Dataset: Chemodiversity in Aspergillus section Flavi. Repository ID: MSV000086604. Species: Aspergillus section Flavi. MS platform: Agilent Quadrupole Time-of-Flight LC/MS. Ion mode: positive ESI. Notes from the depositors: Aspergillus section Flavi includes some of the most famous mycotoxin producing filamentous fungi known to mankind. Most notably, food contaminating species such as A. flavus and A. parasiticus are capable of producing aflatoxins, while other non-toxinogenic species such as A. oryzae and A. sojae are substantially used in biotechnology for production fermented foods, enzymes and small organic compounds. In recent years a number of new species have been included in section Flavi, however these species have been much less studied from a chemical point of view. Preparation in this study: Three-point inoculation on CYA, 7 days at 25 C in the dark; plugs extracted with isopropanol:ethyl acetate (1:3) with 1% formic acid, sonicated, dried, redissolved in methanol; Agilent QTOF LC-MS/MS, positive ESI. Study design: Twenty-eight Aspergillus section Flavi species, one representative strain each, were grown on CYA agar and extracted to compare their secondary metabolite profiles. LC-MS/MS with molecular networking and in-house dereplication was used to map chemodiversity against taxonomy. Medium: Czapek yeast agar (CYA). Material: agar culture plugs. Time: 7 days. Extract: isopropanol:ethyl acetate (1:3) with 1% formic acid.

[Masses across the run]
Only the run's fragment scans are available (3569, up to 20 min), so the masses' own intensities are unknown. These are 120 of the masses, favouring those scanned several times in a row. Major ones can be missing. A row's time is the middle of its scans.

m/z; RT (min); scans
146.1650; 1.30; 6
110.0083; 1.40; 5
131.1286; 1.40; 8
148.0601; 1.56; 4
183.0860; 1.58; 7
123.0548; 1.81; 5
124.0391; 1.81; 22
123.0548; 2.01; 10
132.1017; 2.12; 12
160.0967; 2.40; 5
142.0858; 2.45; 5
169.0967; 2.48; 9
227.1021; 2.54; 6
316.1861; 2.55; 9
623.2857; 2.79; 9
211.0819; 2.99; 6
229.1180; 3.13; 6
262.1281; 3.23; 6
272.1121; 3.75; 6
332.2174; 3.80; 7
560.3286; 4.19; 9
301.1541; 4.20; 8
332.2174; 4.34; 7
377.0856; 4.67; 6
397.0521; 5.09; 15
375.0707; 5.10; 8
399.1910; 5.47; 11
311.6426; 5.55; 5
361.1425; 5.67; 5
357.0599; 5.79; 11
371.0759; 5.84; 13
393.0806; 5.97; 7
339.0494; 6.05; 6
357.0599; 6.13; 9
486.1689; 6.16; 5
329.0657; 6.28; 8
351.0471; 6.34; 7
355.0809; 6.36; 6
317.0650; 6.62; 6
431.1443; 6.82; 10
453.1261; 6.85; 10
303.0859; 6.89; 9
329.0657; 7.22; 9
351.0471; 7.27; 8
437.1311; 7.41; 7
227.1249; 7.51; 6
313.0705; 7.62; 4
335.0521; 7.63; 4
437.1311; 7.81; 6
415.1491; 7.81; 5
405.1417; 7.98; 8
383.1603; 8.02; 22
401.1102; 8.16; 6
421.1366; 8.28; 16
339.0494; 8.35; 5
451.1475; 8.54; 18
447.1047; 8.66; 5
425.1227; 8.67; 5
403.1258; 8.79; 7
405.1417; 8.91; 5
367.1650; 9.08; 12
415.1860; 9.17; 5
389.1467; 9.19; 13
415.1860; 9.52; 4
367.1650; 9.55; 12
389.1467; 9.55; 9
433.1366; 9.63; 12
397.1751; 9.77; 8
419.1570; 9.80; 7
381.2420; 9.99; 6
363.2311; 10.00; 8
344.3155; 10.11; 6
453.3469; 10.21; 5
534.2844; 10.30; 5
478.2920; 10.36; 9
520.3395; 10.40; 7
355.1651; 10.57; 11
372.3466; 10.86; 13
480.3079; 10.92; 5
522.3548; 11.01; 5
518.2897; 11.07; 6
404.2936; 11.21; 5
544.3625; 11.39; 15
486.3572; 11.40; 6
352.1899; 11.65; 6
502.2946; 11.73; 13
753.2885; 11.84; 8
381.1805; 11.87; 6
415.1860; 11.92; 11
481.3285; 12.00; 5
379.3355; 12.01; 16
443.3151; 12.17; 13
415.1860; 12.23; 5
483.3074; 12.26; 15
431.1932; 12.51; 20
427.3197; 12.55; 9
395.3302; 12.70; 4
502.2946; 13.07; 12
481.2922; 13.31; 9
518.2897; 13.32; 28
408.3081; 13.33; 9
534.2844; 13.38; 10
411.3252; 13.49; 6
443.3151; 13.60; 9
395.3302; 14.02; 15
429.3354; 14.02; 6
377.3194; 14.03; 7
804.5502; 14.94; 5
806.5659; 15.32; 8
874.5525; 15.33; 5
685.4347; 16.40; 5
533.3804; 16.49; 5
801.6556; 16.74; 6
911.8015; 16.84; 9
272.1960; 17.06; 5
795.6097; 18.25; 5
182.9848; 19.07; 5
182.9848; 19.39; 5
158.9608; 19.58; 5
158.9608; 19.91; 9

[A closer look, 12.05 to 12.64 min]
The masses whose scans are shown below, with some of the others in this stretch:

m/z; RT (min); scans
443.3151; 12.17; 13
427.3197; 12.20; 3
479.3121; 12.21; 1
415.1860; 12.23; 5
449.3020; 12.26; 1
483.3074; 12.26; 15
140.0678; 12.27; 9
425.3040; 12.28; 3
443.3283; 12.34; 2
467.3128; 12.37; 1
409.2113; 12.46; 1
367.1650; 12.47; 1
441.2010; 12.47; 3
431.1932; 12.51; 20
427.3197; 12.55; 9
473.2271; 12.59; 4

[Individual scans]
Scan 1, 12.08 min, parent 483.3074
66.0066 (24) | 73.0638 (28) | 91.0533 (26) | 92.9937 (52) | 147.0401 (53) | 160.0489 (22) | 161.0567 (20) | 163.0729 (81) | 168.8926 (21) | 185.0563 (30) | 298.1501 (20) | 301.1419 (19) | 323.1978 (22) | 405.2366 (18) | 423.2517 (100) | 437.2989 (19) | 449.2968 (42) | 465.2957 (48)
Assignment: Precursor loses H2O to 465.2957. Small ions: 91.0533 C7H7+. Commonly read as 91.0533 (benzyl or tropylium), though other structures fit.

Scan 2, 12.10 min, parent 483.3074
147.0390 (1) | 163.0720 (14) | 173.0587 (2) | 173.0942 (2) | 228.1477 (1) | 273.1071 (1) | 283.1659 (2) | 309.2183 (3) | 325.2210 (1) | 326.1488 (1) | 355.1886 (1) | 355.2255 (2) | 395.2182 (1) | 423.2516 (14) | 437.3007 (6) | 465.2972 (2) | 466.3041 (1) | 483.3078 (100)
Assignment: Ion C28H44NaO5+, likely [M+Na]+ of C28H44O5; structure open. A better scan would help confirm this. Confidence 0.76.
Annotated peaks:
163.0720 = C8H12NaO2+
173.0587 = C11H9O2+
173.0942 = C10H14NaO+
283.1659 = C17H24NaO2+
309.2183 = C20H30NaO+
355.1886 = C20H28NaO4+
355.2255 = C23H31O3+
395.2182 = C23H32NaO4+
437.3007 = C27H42NaO3+
465.2972 = C28H42NaO4+
483.3078 = precursor

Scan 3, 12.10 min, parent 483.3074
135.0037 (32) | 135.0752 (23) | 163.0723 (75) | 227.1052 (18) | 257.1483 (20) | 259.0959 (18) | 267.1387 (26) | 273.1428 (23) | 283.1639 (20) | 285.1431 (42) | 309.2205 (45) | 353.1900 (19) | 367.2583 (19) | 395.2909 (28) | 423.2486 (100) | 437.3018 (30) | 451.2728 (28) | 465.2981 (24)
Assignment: Ion C28H44NaO5+, likely [M+Na]+ of C28H44O5; structure open. A better scan would help confirm this. Confidence 0.76.
Annotated peaks:
163.0723 = C8H12NaO2+
227.1052 = C15H15O2+
259.0959 = C15H15O4+
309.2205 = C22H29O+
367.2583 = C23H36NaO2+
395.2909 = C25H40NaO2+
423.2486 = C25H36NaO4+
437.3018 = C27H42NaO3+
465.2981 = C28H42NaO4+

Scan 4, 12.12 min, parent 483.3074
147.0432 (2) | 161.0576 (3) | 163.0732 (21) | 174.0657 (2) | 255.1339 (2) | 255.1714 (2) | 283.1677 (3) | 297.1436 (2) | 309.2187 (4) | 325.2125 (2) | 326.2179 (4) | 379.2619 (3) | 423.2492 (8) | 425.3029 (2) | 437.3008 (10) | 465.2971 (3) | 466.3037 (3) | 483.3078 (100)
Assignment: Ion C28H44NaO5+, likely [M+Na]+ of C28H44O5; structure open. Confidence 0.78.
Annotated peaks:
147.0432 = C9H7O2+
161.0576 = C8H10NaO2+
163.0732 = C8H12NaO2+
255.1339 = C15H20NaO2+
255.1714 = C16H24NaO+
283.1677 = C19H23O2+
309.2187 = C20H30NaO+
325.2125 = C20H30NaO2+
379.2619 = C26H35O2+
423.2492 = C25H36NaO4+
437.3008 = C27H42NaO3+
465.2971 = C28H42NaO4+
466.3037 = C28H43NaO4+•
483.3078 = precursor

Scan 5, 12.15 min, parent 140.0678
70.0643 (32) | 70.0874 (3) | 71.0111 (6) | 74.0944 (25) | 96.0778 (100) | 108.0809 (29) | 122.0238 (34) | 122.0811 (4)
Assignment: Ion C5H11NNaO2+, likely [M+Na]+ of C5H11NO2; structure open. A better scan would help confirm this. Confidence 0.77.
Chance of each structure for C5H11NO2 [M+Na]+:
CNC(C)(C)C(=O)O, p=30%
something else, p=70%
Annotated peaks:
70.0643 = C4H8N+
71.0111 = CH4NaO2+
96.0778 = C4H11NNa+

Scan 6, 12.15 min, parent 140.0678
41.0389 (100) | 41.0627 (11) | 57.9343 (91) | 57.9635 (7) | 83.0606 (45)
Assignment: Composition C5H11NNaO2+; not identified further. A better scan would help confirm this. Some main peaks are unassigned, so the spectrum may be mixed.

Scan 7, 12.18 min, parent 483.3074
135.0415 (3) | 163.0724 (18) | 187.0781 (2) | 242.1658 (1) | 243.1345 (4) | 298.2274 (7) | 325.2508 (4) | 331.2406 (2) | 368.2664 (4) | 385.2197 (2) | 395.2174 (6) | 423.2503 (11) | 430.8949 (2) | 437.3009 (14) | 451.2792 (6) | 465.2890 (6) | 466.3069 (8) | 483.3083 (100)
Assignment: Ion C28H44NaO5+, likely [M+Na]+ of C28H44O5; structure open. A better scan would help confirm this. Confidence 0.76.
Annotated peaks:
135.0415 = C6H8NaO2+
163.0724 = C8H12NaO2+
243.1345 = C14H20NaO2+
331.2406 = C25H31+
368.2664 = C23H37NaO2+•
395.2174 = C23H32NaO4+
423.2503 = C25H36NaO4+
437.3009 = C27H42NaO3+
451.2792 = C27H40NaO4+
483.3083 = precursor

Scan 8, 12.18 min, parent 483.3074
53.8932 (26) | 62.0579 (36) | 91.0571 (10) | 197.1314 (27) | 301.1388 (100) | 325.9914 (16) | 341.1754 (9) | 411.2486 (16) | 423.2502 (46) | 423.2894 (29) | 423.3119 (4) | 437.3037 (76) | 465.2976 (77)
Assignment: Ion C28H44NaO5+, likely [M+Na]+ of C28H44O5; structure open. A better scan would help confirm this. Confidence 0.76.
Annotated peaks:
197.1314 = C15H17+
301.1388 = C16H22NaO4+
411.2486 = C24H36NaO4+
423.2502 = C25H36NaO4+
423.2894 = C28H39O3+
465.2976 = C28H42NaO4+

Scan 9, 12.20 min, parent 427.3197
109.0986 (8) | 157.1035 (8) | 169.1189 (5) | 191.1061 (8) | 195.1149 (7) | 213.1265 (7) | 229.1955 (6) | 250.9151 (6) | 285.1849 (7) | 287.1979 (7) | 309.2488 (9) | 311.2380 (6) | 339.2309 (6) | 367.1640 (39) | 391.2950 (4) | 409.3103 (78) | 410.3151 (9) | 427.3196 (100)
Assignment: Composition C28H43O3+; not identified further. Confidence 0.95.
Chance of each structure:
3beta,5alpha,9alpha-trihydroxyergosta-7,22-dien-6-one, CC(C)C(C)C=CC(C)C1CCC2C3=CC(=O)C4(O)CC(O)CCC4(C)C3(O)CCC21C as [M+H-H2O]+, p=20%
CC(C)C(C)C=CC(C)C1CC(O)C2=C3C(=O)C=C4CC(O)CCC4(C)C3CCC21C as [M+H]+, p=4%
3beta,14beta-dihydroxyergosta-5,8,22-trien-7-one, CC(C)C(C)C=CC(C)C1CCC2(O)C3=C(CCC12C)C1(C)CCC(O)CC1=CC3=O as [M+H]+, p=3%
something else, p=73%
Annotated peaks:
191.1061 = C12H15O2+
213.1265 = C15H17O+
229.1955 = C17H25+
285.1849 = C19H25O2+
339.2309 = C23H31O2+
409.3103 = C28H41O2+
427.3196 = precursor

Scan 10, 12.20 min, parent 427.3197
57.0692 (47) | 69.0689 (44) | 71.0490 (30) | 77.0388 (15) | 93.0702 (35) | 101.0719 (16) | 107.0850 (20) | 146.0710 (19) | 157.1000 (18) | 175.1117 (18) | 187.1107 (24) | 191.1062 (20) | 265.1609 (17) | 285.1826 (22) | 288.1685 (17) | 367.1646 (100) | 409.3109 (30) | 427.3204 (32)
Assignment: Tentative composition C28H43O3+. Confidence 0.83.
Chance of each structure:
3beta,5alpha,9alpha-trihydroxyergosta-7,22-dien-6-one, CC(C)C(C)C=CC(C)C1CCC2C3=CC(=O)C4(O)CC(O)CCC4(C)C3(O)CCC21C as [M+H-H2O]+, p=18%
CC(C)C(C)C=CC(C)C1CC(O)C2=C3C(=O)C=C4CC(O)CCC4(C)C3CCC21C as [M+H]+, p=5%
something else, p=77%
Annotated peaks:
57.0692 = C4H9+
69.0689 = C5H9+
71.0490 = C4H7O+
77.0388 = C6H5+
93.0702 = C7H9+
107.0850 = C8H11+
157.1000 = C12H13+
175.1117 = C12H15O+
187.1107 = C13H15O+
191.1062 = C12H15O2+
409.3109 = C28H41O2+
427.3204 = precursor

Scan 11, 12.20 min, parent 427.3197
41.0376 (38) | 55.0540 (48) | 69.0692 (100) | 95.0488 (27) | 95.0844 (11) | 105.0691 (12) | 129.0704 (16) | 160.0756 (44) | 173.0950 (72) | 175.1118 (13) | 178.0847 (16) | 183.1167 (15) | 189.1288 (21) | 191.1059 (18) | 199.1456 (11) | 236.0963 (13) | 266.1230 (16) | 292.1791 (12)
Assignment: Tentative composition C28H43O3+. Confidence 0.81.
Annotated peaks:
41.0376 = C3H5+
55.0540 = C4H7+
69.0692 = C5H9+
95.0488 = C6H7O+
95.0844 = C7H11+
105.0691 = C8H9+
129.0704 = C10H9+
173.0950 = C12H13O+
175.1118 = C12H15O+
183.1167 = C14H15+
191.1059 = C12H15O2+

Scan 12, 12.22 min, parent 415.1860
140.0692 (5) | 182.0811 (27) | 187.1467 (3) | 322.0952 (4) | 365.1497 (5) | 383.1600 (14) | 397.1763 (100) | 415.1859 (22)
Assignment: Ion C22H27N2O6+, likely [M+H]+ of C22H26N2O6; structure open. Confidence 0.99.
Annotated peaks:
182.0811 = C9H12NO3+
365.1497 = C21H21N2O4+
383.1600 = C21H23N2O5+
397.1763 = C22H25N2O5+
415.1859 = precursor

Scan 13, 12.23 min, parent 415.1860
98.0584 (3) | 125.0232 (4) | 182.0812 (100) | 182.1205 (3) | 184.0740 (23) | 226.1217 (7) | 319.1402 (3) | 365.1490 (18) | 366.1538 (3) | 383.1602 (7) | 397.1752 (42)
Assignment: Ion C22H27N2O6+, likely [M+H]+ of C22H26N2O6; structure open. Confidence 0.98.
Annotated peaks:
125.0232 = C6H5O3+
182.0812 = C9H12NO3+
226.1217 = C15H16NO+
365.1490 = C21H21N2O4+
383.1602 = C21H23N2O5+
397.1752 = C22H25N2O5+

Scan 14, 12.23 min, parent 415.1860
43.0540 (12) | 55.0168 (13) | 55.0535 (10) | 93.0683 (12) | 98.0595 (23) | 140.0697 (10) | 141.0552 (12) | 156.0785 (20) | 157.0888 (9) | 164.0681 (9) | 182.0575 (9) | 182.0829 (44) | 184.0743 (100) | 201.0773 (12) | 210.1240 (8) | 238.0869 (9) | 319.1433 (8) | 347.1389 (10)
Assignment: Small ions: 55.0535 C4H7+, 43.0540 C3H7+.

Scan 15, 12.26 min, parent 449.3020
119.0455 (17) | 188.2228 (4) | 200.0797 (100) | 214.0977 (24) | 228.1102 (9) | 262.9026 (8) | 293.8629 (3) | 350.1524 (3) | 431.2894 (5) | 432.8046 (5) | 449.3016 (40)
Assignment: Composition C28H42NaO3+; not identified further. Another ion of the same compound would help confirm this. Confidence 0.95.
Annotated peaks:
119.0455 = C6H8NaO+
200.0797 = C11H13NaO2+•
214.0977 = C14H14O2+•
431.2894 = C28H40NaO2+
449.3016 = precursor

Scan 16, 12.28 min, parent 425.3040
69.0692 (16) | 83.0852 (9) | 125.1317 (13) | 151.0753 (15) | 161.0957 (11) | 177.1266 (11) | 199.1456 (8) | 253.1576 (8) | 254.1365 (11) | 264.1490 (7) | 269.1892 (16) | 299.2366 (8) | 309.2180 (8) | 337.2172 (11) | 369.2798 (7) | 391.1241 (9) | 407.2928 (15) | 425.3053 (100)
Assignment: Composition C28H41O3+; not identified further. Confidence 0.97.
Annotated peaks:
69.0692 = C5H9+
83.0852 = C6H11+
125.1317 = C9H17+
151.0753 = C9H11O2+
161.0957 = C11H13O+
177.1266 = C12H17O+
253.1576 = C18H21O+
264.1490 = C19H20O+•
269.1892 = C19H25O+
299.2366 = C21H31O+
407.2928 = C28H39O2+
425.3053 = precursor

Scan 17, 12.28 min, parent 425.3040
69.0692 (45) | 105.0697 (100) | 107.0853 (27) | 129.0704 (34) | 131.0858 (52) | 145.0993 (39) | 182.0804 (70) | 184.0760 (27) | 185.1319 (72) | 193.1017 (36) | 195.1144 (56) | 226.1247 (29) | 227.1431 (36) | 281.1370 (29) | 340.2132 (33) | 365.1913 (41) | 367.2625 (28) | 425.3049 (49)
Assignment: Composition C28H41O3+; not identified further.

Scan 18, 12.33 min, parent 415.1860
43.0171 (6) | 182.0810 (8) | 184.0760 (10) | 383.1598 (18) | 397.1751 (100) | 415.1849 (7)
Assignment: Ion C22H27N2O6+, likely [M+H]+ of C22H26N2O6; structure open. Confidence 0.96.
Annotated peaks:
43.0171 = C2H3O+
182.0810 = C9H12NO3+
184.0760 = C12H10NO+
383.1598 = C21H23N2O5+
397.1751 = C22H25N2O5+
415.1849 = precursor

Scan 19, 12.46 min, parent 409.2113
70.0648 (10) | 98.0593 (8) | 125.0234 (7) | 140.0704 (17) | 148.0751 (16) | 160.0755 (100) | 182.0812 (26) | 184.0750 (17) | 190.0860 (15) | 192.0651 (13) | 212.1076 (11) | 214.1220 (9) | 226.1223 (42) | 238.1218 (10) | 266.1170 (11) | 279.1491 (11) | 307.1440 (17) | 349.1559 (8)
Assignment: Ion C24H29N2O4+, likely [M+H]+ of C24H28N2O4; structure open. Confidence 0.87.
Annotated peaks:
70.0648 = C4H8N+
98.0593 = C5H8NO+
125.0234 = C6H5O3+
140.0704 = C7H10NO2+
148.0751 = C9H10NO+
160.0755 = C10H10NO+
182.0812 = C9H12NO3+
184.0750 = C12H10NO+
190.0860 = C11H12NO2+
192.0651 = C10H10NO3+
214.1220 = C14H16NO+
226.1223 = C15H16NO+
238.1218 = C16H16NO+
266.1170 = C17H16NO2+
279.1491 = C18H19N2O+
307.1440 = C19H19N2O2+

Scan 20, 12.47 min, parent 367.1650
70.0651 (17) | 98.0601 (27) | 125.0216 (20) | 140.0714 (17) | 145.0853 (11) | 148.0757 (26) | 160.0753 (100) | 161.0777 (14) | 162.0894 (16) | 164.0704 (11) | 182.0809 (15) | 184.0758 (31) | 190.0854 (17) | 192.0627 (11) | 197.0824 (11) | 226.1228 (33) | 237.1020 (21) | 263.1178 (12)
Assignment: Small ions: 98.0601 C5H8NO+, 70.0651 C4H8N+. Commonly read as 70.0651 (proline immonium), though other structures fit.

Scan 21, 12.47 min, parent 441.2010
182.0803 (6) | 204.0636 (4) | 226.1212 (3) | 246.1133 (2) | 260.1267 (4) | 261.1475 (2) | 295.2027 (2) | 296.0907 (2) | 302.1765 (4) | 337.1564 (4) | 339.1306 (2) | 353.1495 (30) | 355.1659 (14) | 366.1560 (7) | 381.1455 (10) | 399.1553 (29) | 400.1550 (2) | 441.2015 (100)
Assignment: Tentative composition C24H29N2O6+. Confidence 0.60.
Annotated peaks:
182.0803 = C9H12NO3+
226.1212 = C15H16NO+
260.1267 = C15H18NO3+
261.1475 = C16H21O3+
296.0907 = C17H14NO4+
302.1765 = C21H22N2+•
353.1495 = C20H21N2O4+
355.1659 = C20H23N2O4+
366.1560 = C21H22N2O4+•
399.1553 = C21H23N2O6+
441.2015 = precursor

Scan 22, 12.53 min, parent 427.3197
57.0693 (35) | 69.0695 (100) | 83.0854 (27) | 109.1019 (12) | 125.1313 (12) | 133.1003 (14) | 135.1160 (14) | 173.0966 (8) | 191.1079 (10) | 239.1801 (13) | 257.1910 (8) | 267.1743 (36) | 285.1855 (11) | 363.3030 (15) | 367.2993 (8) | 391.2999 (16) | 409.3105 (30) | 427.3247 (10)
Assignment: Composition C28H43O3+; not identified further. Confidence 0.99.
Annotated peaks:
57.0693 = C4H9+
69.0695 = C5H9+
83.0854 = C6H11+
125.1313 = C9H17+
133.1003 = C10H13+
135.1160 = C10H15+
173.0966 = C12H13O+
267.1743 = C19H23O+
285.1855 = C19H25O2+
363.3030 = C27H39+
367.2993 = C26H39O+
391.2999 = C28H39O+
409.3105 = C28H41O2+
427.3247 = precursor

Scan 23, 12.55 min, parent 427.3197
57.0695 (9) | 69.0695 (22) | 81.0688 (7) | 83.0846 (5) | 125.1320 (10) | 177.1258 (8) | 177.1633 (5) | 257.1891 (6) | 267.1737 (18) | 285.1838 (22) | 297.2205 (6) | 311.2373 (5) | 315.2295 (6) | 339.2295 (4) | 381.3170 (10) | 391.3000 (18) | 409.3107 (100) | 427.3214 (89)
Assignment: Composition C28H43O3+; not identified further. Confidence 1.00. Class: Steroids and steroid derivatives.
Annotated peaks:
57.0695 = C4H9+
69.0695 = C5H9+
81.0688 = C6H9+
83.0846 = C6H11+
125.1320 = C9H17+
177.1633 = C13H21+
257.1891 = C18H25O+
267.1737 = C19H23O+
285.1838 = C19H25O2+
297.2205 = C21H29O+
311.2373 = C22H31O+
339.2295 = C23H31O2+
391.3000 = C28H39O+
409.3107 = C28H41O2+
427.3214 = precursor

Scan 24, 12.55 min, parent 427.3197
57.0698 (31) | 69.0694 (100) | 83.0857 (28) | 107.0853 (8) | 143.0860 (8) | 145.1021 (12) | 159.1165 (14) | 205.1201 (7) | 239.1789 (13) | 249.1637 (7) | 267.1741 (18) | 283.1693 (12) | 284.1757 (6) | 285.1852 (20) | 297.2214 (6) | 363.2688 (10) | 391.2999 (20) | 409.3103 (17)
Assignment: Composition C28H43O3+; not identified further. Confidence 0.98. Class: Steroids and steroid derivatives.
Annotated peaks:
57.0698 = C4H9+
69.0694 = C5H9+
83.0857 = C6H11+
107.0853 = C8H11+
143.0860 = C11H11+
159.1165 = C12H15+
239.1789 = C18H23+
267.1741 = C19H23O+
283.1693 = C19H23O2+
285.1852 = C19H25O2+
297.2214 = C21H29O+
363.2688 = C26H35O+
391.2999 = C28H39O+
409.3103 = C28H41O2+

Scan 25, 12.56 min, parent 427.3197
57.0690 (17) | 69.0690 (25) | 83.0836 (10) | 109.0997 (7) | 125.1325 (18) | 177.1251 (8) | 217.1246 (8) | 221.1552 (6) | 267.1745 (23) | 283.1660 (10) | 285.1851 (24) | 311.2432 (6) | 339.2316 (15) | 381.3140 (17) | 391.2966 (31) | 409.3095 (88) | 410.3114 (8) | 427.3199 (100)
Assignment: Composition C28H43O3+; not identified further. Confidence 1.00.
Annotated peaks:
57.0690 = C4H9+
69.0690 = C5H9+
125.1325 = C9H17+
267.1745 = C19H23O+
285.1851 = C19H25O2+
339.2316 = C23H31O2+
381.3140 = C27H41O+
391.2966 = C28H39O+
409.3095 = C28H41O2+
427.3199 = precursor

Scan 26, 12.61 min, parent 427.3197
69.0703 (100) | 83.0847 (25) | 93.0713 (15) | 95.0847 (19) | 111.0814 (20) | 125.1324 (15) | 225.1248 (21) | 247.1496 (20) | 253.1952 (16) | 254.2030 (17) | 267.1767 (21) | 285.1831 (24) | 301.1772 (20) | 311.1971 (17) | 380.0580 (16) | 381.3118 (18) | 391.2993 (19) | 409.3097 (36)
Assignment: Composition C28H43O3+; not identified further. Confidence 0.98.
Chance of each structure:
3beta,5alpha,9alpha-trihydroxyergosta-7,22-dien-6-one, CC(C)C(C)C=CC(C)C1CCC2C3=CC(=O)C4(O)CC(O)CCC4(C)C3(O)CCC21C as [M+H-H2O]+, p=21%
C=C(CCC(C)C1CCC2C3=C(C=CC21C)C1(C)CCC(O)CC12OC2C3O)C(C)C as [M+H]+, p=6%
something else, p=73%
Annotated peaks:
69.0703 = C5H9+
83.0847 = C6H11+
95.0847 = C7H11+
125.1324 = C9H17+
253.1952 = C19H25+
254.2030 = C19H26+•
285.1831 = C19H25O2+
391.2993 = C28H39O+
409.3097 = C28H41O2+

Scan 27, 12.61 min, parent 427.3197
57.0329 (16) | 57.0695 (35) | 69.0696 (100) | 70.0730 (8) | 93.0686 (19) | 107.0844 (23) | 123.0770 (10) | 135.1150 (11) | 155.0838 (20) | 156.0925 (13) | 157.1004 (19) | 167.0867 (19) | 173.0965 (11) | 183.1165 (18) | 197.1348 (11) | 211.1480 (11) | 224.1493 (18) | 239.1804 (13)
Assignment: Composition C28H43O3+; not identified further. Confidence 0.94.
Annotated peaks:
57.0329 = C3H5O+
57.0695 = C4H9+
69.0696 = C5H9+
107.0844 = C8H11+
156.0925 = C12H12+•
157.1004 = C12H13+
173.0965 = C12H13O+
183.1165 = C14H15+
211.1480 = C16H19+

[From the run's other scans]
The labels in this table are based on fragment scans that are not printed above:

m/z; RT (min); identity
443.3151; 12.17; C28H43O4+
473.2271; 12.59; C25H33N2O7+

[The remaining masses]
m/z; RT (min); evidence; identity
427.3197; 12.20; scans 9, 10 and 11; C28H43O3+
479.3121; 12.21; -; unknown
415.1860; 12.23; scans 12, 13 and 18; probably C22H26N2O6 [M+H]+
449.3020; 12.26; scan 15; probably C28H42NaO3+
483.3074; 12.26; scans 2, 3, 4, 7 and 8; probably C28H44O5 [M+Na]+
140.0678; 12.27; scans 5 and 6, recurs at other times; probably C5H11NO2 [M+Na]+ (perhaps background, or a peak's tail)
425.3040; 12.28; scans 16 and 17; C28H41O3+
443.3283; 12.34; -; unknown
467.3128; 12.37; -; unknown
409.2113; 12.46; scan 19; probably C24H28N2O4 [M+H]+
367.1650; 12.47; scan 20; unknown
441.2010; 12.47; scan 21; tentatively C24H29N2O6+
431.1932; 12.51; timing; probably [M+Na]+ of the molecule that gives 409.2113 (C24H28N2O4)
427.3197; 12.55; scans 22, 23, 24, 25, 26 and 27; C28H43O3+

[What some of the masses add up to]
- At 12.46 min, 2 masses probably come from one molecule, C24H28N2O4: 409.2113 [M+H]+ and 431.1932 [M+Na]+.